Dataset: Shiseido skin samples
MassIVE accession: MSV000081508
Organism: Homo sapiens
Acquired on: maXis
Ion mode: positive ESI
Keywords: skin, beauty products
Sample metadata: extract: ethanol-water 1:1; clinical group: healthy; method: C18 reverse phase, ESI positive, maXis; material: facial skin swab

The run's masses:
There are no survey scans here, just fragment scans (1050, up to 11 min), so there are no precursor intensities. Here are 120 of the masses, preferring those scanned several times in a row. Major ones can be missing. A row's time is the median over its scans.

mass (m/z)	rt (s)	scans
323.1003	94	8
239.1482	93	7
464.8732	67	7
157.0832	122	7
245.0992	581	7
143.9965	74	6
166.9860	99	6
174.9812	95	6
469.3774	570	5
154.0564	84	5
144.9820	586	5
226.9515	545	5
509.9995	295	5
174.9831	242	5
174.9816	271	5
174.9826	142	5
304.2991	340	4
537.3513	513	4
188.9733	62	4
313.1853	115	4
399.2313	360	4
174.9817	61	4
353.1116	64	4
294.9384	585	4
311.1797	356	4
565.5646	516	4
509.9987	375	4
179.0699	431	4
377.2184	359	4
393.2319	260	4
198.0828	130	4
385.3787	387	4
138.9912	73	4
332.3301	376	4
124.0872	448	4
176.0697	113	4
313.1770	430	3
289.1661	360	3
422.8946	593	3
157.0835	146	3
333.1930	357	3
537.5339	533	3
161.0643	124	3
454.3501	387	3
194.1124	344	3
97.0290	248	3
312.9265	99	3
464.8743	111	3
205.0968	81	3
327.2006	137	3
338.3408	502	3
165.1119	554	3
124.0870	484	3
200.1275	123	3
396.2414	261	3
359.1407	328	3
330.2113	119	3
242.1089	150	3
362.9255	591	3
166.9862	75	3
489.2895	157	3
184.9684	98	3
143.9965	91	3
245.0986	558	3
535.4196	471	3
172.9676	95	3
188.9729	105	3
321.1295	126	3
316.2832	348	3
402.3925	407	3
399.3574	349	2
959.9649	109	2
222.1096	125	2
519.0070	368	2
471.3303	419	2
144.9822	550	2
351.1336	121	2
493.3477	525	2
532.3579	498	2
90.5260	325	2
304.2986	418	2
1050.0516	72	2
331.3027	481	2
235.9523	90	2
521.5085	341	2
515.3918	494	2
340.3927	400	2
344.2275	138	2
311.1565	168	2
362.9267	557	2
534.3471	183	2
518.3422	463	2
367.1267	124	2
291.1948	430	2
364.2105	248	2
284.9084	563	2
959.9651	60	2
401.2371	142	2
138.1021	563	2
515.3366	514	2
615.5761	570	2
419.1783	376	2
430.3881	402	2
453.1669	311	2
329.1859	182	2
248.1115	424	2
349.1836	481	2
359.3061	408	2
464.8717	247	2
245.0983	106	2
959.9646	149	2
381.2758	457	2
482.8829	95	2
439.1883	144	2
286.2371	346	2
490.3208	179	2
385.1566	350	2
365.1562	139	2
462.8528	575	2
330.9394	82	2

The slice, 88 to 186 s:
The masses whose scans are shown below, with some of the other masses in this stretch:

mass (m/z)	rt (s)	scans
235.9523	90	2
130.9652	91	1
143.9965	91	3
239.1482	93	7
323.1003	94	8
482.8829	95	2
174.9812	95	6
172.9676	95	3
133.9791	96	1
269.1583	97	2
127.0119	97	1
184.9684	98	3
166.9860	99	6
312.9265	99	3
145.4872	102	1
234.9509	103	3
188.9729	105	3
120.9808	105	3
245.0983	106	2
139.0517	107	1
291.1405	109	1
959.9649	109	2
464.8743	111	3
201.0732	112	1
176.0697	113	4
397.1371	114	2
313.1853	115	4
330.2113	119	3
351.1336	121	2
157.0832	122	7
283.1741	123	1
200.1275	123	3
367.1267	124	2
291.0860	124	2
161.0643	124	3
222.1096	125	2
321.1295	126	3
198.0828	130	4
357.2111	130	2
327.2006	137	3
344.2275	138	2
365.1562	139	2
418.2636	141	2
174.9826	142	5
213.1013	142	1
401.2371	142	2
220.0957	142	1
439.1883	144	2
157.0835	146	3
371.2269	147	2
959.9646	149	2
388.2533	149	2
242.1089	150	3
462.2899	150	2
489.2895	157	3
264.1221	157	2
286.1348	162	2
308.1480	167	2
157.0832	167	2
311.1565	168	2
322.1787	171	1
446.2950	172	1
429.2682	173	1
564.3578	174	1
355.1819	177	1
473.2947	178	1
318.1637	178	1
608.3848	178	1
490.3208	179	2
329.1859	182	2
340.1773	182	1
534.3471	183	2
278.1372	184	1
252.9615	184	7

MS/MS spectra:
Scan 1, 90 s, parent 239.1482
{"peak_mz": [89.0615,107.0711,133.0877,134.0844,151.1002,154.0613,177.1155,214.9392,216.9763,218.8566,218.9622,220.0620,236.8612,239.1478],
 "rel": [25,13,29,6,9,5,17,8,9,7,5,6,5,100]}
Ion formula C10H23O6+; adduct and structure open. This scan alone may not settle the call.

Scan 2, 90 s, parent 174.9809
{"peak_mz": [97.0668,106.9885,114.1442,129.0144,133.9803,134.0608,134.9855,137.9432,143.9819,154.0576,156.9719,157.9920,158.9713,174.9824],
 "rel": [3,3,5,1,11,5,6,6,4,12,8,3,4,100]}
Reads as inorganic or metal-containing ion. This scan alone may not settle the call.

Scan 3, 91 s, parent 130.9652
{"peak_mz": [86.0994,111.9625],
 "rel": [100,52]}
Reads as inorganic or metal-containing ion. This scan alone may not settle the call.

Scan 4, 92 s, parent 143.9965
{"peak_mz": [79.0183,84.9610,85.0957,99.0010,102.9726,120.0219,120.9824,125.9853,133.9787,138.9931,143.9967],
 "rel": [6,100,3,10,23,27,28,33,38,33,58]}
Reads as inorganic or metal-containing ion.

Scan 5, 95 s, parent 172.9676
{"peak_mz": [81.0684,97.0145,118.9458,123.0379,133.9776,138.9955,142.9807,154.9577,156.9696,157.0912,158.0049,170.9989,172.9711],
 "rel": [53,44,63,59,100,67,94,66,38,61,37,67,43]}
Reads as inorganic or metal-containing ion. This scan alone may not settle the call.

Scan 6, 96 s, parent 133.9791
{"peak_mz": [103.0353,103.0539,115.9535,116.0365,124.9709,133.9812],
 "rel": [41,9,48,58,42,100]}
Reads as inorganic or metal-containing ion. This scan alone may not settle the call.

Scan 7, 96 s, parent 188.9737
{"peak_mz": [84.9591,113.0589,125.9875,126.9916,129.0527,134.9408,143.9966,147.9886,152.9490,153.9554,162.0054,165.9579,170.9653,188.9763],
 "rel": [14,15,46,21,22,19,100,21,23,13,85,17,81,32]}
Reads as inorganic or metal-containing ion. This scan alone may not settle the call.

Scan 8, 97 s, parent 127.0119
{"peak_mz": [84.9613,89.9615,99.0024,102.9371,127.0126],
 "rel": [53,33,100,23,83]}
Reads as inorganic or metal-containing ion. This scan alone may not settle the call.

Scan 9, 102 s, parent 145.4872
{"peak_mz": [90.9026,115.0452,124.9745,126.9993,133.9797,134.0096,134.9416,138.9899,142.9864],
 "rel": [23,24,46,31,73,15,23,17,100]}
Reads as inorganic or metal-containing ion.

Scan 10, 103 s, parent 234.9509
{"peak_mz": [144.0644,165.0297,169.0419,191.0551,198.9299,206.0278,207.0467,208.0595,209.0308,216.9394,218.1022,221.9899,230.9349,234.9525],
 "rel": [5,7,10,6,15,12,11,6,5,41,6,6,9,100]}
Reads as inorganic or metal-containing ion. This scan alone may not settle the call.

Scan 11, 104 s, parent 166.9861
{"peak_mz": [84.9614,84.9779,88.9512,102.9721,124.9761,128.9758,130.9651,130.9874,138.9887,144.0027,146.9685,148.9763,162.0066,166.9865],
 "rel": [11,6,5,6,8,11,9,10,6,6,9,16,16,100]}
Reads as inorganic or metal-containing ion. This scan alone may not settle the call.

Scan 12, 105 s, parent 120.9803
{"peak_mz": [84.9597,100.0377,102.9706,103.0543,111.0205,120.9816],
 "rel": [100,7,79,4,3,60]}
Losses from the precursor: H2O to 102.9706, 2 H2O to 84.9597.

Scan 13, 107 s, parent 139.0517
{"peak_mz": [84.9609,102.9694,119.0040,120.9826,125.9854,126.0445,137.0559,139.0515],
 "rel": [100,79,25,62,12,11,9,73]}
Reads as inorganic or metal-containing ion.

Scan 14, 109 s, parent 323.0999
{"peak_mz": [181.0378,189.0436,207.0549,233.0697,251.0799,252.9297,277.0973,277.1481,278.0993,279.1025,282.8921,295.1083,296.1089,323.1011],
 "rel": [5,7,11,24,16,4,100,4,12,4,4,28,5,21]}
Tentative composition C16H16N2NaO4+.
Annotated peaks: 277.0973 C15H14N2NaO2+ (loss of CH2O2) | 295.1083 C15H16N2NaO3+ (loss of CO) | 323.1011 C16H16N2NaO4+ (precursor)

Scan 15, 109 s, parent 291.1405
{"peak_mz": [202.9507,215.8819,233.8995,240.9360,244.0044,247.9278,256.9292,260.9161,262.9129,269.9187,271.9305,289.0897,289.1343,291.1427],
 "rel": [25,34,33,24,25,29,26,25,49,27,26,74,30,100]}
Tentative composition C11H24NaO7+. Another ion of the same compound would help confirm this. Some main peaks are unassigned, so the spectrum may be mixed.

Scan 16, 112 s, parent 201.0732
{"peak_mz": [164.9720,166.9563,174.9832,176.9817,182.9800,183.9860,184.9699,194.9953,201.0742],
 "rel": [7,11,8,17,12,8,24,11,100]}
Reads as inorganic or metal-containing ion.

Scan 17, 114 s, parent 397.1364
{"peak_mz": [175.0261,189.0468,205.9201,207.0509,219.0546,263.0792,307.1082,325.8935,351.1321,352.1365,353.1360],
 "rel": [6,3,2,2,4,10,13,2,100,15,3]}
Formula candidates: C16H21N4O8+, score 0.20. Losses from the precursor: CH2O2 to 351.1321.

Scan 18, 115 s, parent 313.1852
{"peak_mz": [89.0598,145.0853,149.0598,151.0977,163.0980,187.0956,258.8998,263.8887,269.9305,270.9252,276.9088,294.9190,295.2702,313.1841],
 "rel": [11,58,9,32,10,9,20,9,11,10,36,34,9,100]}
Ion formula C13H29O8+; adduct and structure open. This scan alone may not settle the call.

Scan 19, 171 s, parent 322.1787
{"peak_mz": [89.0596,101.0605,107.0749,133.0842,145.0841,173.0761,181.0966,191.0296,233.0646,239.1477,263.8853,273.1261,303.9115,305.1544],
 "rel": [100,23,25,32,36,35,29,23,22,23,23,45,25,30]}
Formula candidates: C13H28N3O4S+, score 0.44. Losses from the precursor: NH3 to 305.1544. Low-mass fragments fit 89.0596 C4H9O2+.

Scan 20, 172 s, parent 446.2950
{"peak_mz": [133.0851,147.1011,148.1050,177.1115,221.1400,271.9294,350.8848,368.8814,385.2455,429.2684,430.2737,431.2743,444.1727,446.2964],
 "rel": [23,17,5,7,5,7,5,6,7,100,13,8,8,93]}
C19H44NO10+; most likely C19H40O10 as [M+NH4]+. No structure assigned. This scan alone may not settle the call.
Annotated peaks: 133.0851 C6H13O3+ | 147.1011 C7H15O3+ | 177.1115 C8H17O4+ | 221.1400 C10H21O5+ | 385.2455 C17H37O9+ (loss of C2H7NO) | 429.2684 C19H41O10+ (loss of NH3) | 446.2964 C19H44NO10+ (precursor)
Structure candidates for C19H40O10 [M+NH4]+, most likely first: 0.42 nonaethylene glycol monomethyl ether, COCCOCCOCCOCCOCCOCCOCCOCCOCCO | 0.58 none of these

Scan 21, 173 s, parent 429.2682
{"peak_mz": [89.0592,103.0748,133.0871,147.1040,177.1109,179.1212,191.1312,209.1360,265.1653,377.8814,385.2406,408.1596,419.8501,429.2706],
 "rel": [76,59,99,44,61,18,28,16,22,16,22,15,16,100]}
Appears at about the same time as scan 20, and the two masses fit one molecule, C19H40O10, as [M+NH4]+ there and [M+H]+ here. The ion is then C19H41O10+.
Annotated peaks: 89.0592 C4H9O2+ | 103.0748 C5H11O2+ | 133.0871 C6H13O3+ | 177.1109 C8H17O4+ | 265.1653 C12H25O6+ | 385.2406 C17H37O9+ (loss of C2H4O) | 429.2706 C19H41O10+ (precursor)

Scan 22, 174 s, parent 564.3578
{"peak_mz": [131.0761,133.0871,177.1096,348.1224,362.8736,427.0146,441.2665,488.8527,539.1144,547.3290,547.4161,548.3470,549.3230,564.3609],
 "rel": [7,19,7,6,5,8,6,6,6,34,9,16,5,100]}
Ion formula C24H54NO13+; adduct and structure open. This scan alone may not settle the call.

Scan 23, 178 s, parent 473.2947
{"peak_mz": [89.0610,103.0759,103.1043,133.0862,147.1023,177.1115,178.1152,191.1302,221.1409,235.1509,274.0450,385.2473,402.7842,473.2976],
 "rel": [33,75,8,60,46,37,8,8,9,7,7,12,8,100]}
C21H45O11+; most likely C21H44O11 as [M+H]+. No structure assigned.
Annotated peaks: 89.0610 C4H9O2+ | 103.0759 C5H11O2+ | 133.0862 C6H13O3+ | 147.1023 C7H15O3+ | 177.1115 C8H17O4+ | 191.1302 C9H19O4+ | 221.1409 C10H21O5+ | 235.1509 C18H19+ | 385.2473 C17H37O9+ (loss of C4H8O2) | 473.2976 C21H45O11+ (precursor)
Structure candidates for C21H44O11 [M+H]+, most likely first: 0.48 COCCOCCOCCOCCOCCOCCOCCOCCOCCOCCO | 0.03 CC(CO)OCCOCCOCCOCCOCCOCCOCCOCCOCCO (in silico) | 0.49 none of these

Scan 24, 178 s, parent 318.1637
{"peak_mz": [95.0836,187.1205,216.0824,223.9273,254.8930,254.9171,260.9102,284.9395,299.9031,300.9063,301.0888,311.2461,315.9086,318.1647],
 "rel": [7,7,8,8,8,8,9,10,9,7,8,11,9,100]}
Tentative composition C16H25NNaO4+. Another ion of the same compound would help confirm this.

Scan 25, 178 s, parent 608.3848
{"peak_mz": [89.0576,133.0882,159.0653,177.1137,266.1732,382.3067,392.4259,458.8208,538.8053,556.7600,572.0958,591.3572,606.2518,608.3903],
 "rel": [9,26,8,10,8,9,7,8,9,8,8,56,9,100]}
Tentative composition C26H58NO14+.

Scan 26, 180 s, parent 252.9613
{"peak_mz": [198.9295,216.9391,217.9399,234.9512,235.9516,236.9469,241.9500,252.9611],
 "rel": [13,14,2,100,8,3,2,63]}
Reads as inorganic or metal-containing ion.

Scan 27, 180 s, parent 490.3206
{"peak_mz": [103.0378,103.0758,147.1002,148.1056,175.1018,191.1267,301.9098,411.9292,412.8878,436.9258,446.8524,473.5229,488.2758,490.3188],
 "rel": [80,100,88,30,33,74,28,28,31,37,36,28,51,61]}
Elutes with scan 23, and together they fit one molecule, C21H44O11, as [M+H]+ there and [M+NH4]+ here. So this ion is probably C21H48NO11+.

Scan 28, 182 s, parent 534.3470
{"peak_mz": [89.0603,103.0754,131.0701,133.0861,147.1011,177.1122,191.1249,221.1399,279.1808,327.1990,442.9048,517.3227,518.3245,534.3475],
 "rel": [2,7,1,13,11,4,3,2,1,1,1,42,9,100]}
Tentatively COCCOCCOCCOCCOCCOCCOCCOCCOCCOCCOCCO (C23H48O12, [M+NH4]+). Class: Organooxygen compounds.
Annotated peaks: 89.0603 C4H9O2+ | 103.0754 C5H11O2+ | 133.0861 C6H13O3+ | 147.1011 C7H15O3+ | 177.1122 C8H17O4+ | 221.1399 C10H21O5+ | 517.3227 C23H49O12+ (loss of NH3) | 534.3475 C23H52NO12+ (precursor)
Structure candidates for C23H48O12 [M+NH4]+, most likely first: 0.52 COCCOCCOCCOCCOCCOCCOCCOCCOCCOCCOCCO | 0.48 none of these

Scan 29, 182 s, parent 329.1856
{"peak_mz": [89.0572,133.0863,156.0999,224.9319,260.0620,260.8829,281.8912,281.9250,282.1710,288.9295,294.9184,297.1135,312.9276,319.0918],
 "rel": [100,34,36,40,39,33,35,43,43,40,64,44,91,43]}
Tentative composition C19H25N2O3+. This scan alone may not settle the call. Some main peaks are unassigned, so the spectrum may be mixed.

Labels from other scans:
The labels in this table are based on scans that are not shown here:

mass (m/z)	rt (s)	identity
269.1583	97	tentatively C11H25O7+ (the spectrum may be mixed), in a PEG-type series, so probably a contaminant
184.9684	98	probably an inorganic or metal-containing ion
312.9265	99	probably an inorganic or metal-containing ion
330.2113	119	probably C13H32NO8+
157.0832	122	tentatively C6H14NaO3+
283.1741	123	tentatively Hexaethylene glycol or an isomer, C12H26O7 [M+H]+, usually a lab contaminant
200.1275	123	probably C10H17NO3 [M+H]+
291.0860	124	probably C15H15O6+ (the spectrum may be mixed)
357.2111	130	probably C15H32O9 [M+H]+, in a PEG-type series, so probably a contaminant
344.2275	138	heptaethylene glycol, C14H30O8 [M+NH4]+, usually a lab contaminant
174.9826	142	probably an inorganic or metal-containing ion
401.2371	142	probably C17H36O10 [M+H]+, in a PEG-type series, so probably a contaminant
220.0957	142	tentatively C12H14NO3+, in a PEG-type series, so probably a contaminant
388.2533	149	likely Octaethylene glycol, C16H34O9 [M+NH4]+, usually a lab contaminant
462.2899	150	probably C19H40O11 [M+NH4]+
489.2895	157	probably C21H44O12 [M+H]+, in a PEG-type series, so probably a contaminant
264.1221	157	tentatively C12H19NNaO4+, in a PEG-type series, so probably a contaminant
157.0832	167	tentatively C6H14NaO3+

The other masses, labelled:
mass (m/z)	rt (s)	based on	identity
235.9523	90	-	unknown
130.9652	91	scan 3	probably an inorganic or metal-containing ion
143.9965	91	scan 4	probably an inorganic or metal-containing ion
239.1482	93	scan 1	probably C10H23O6+
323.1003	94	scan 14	tentatively C16H16N2NaO4+
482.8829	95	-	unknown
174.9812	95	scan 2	probably an inorganic or metal-containing ion
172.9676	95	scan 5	probably an inorganic or metal-containing ion
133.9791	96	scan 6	probably an inorganic or metal-containing ion
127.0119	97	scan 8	probably an inorganic or metal-containing ion
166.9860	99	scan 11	probably an inorganic or metal-containing ion
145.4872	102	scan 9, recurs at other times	probably an inorganic or metal-containing ion (perhaps background, or a peak's tail)
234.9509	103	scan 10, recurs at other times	probably an inorganic or metal-containing ion (perhaps background, or a peak's tail)
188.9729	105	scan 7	probably an inorganic or metal-containing ion
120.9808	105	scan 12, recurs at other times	unknown (perhaps background, or a peak's tail)
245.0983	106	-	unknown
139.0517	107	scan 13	probably an inorganic or metal-containing ion
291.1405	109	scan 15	tentatively C11H24NaO7+ (the spectrum may be mixed)
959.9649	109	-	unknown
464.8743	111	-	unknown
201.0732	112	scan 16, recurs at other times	probably an inorganic or metal-containing ion (perhaps background, or a peak's tail)
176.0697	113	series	probably a PEG-type polymer or detergent, one of a series with steps of C2H4O
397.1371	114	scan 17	unknown
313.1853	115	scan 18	probably C13H29O8+, in a PEG-type series, so probably a contaminant
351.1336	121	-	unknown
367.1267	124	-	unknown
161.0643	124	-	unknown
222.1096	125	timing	probably [M+Na]+ of the molecule that gives 200.1275 (C10H17NO3)
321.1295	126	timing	probably [M+K]+ of the molecule that gives 283.1741 (tentatively Hexaethylene glycol or an isomer), usually a lab contaminant
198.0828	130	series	probably a PEG-type polymer or detergent, one of a series with steps of C2H4O
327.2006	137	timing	probably [M+H]+ of the molecule that gives 344.2275 (heptaethylene glycol), usually a lab contaminant
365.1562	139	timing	probably [M+K]+ of the molecule that gives 344.2275 (heptaethylene glycol), usually a lab contaminant
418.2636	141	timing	probably [M+NH4]+ of the molecule that gives 401.2371 (C17H36O10), in a PEG-type series, so probably a contaminant
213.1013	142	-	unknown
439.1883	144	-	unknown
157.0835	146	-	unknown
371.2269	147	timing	probably [M+H]+ of the molecule that gives 388.2533 (likely Octaethylene glycol), usually a lab contaminant
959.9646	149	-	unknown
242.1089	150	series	probably a PEG-type polymer or detergent, one of a series with steps of C2H4O
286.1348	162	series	probably a PEG-type polymer or detergent, one of a series with steps of C2H4O
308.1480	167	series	probably a PEG-type polymer or detergent, one of a series with steps of C2H4O
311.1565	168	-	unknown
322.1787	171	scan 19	unknown
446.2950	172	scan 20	probably C19H40O10 [M+NH4]+
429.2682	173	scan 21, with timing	probably [M+H]+ of the molecule that gives 446.2950 (C19H40O10)
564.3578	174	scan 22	probably C24H54NO13+
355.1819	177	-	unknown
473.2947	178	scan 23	probably C21H44O11 [M+H]+
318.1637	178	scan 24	tentatively C16H25NNaO4+, in a PEG-type series, so probably a contaminant
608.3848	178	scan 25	tentatively C26H58NO14+
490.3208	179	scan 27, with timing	probably [M+NH4]+ of the molecule that gives 473.2947 (C21H44O11)
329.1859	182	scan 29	tentatively C19H25N2O3+ (the spectrum may be mixed)
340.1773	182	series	probably a PEG-type polymer or detergent, one of a series with steps of C2H4O
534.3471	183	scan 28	tentatively COCCOCCOCCOCCOCCOCCOCCOCCOCCOCCOCCO, C23H48O12 [M+NH4]+, usually a lab contaminant
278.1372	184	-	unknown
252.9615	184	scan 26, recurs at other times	probably an inorganic or metal-containing ion (perhaps background, or a peak's tail)

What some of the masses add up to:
- At 123 s, 2 masses probably come from one molecule, tentatively Hexaethylene glycol or an isomer (C12H26O7), usually a lab contaminant: 283.1741 [M+H]+ and 321.1295 [M+K]+.
- At 123 s, 2 masses probably come from one molecule, C10H17NO3: 200.1275 [M+H]+ and 222.1096 [M+Na]+.
- At 138 s, 3 masses probably come from one molecule, heptaethylene glycol (C14H30O8), usually a lab contaminant: 344.2275 [M+NH4]+, 327.2006 [M+H]+ and 365.1562 [M+K]+.
- At 142 s, 2 masses probably come from one molecule, C17H36O10, in a PEG-type series, so probably a contaminant: 401.2371 [M+H]+ and 418.2636 [M+NH4]+.
- At 149 s, 2 masses probably come from one molecule, likely Octaethylene glycol (C16H34O9), usually a lab contaminant: 388.2533 [M+NH4]+ and 371.2269 [M+H]+.
- At 172 s, 2 masses probably come from one molecule, C19H40O10: 446.2950 [M+NH4]+ and 429.2682 [M+H]+.
- At 178 s, 2 masses probably come from one molecule, C21H44O11: 473.2947 [M+H]+ and 490.3208 [M+NH4]+.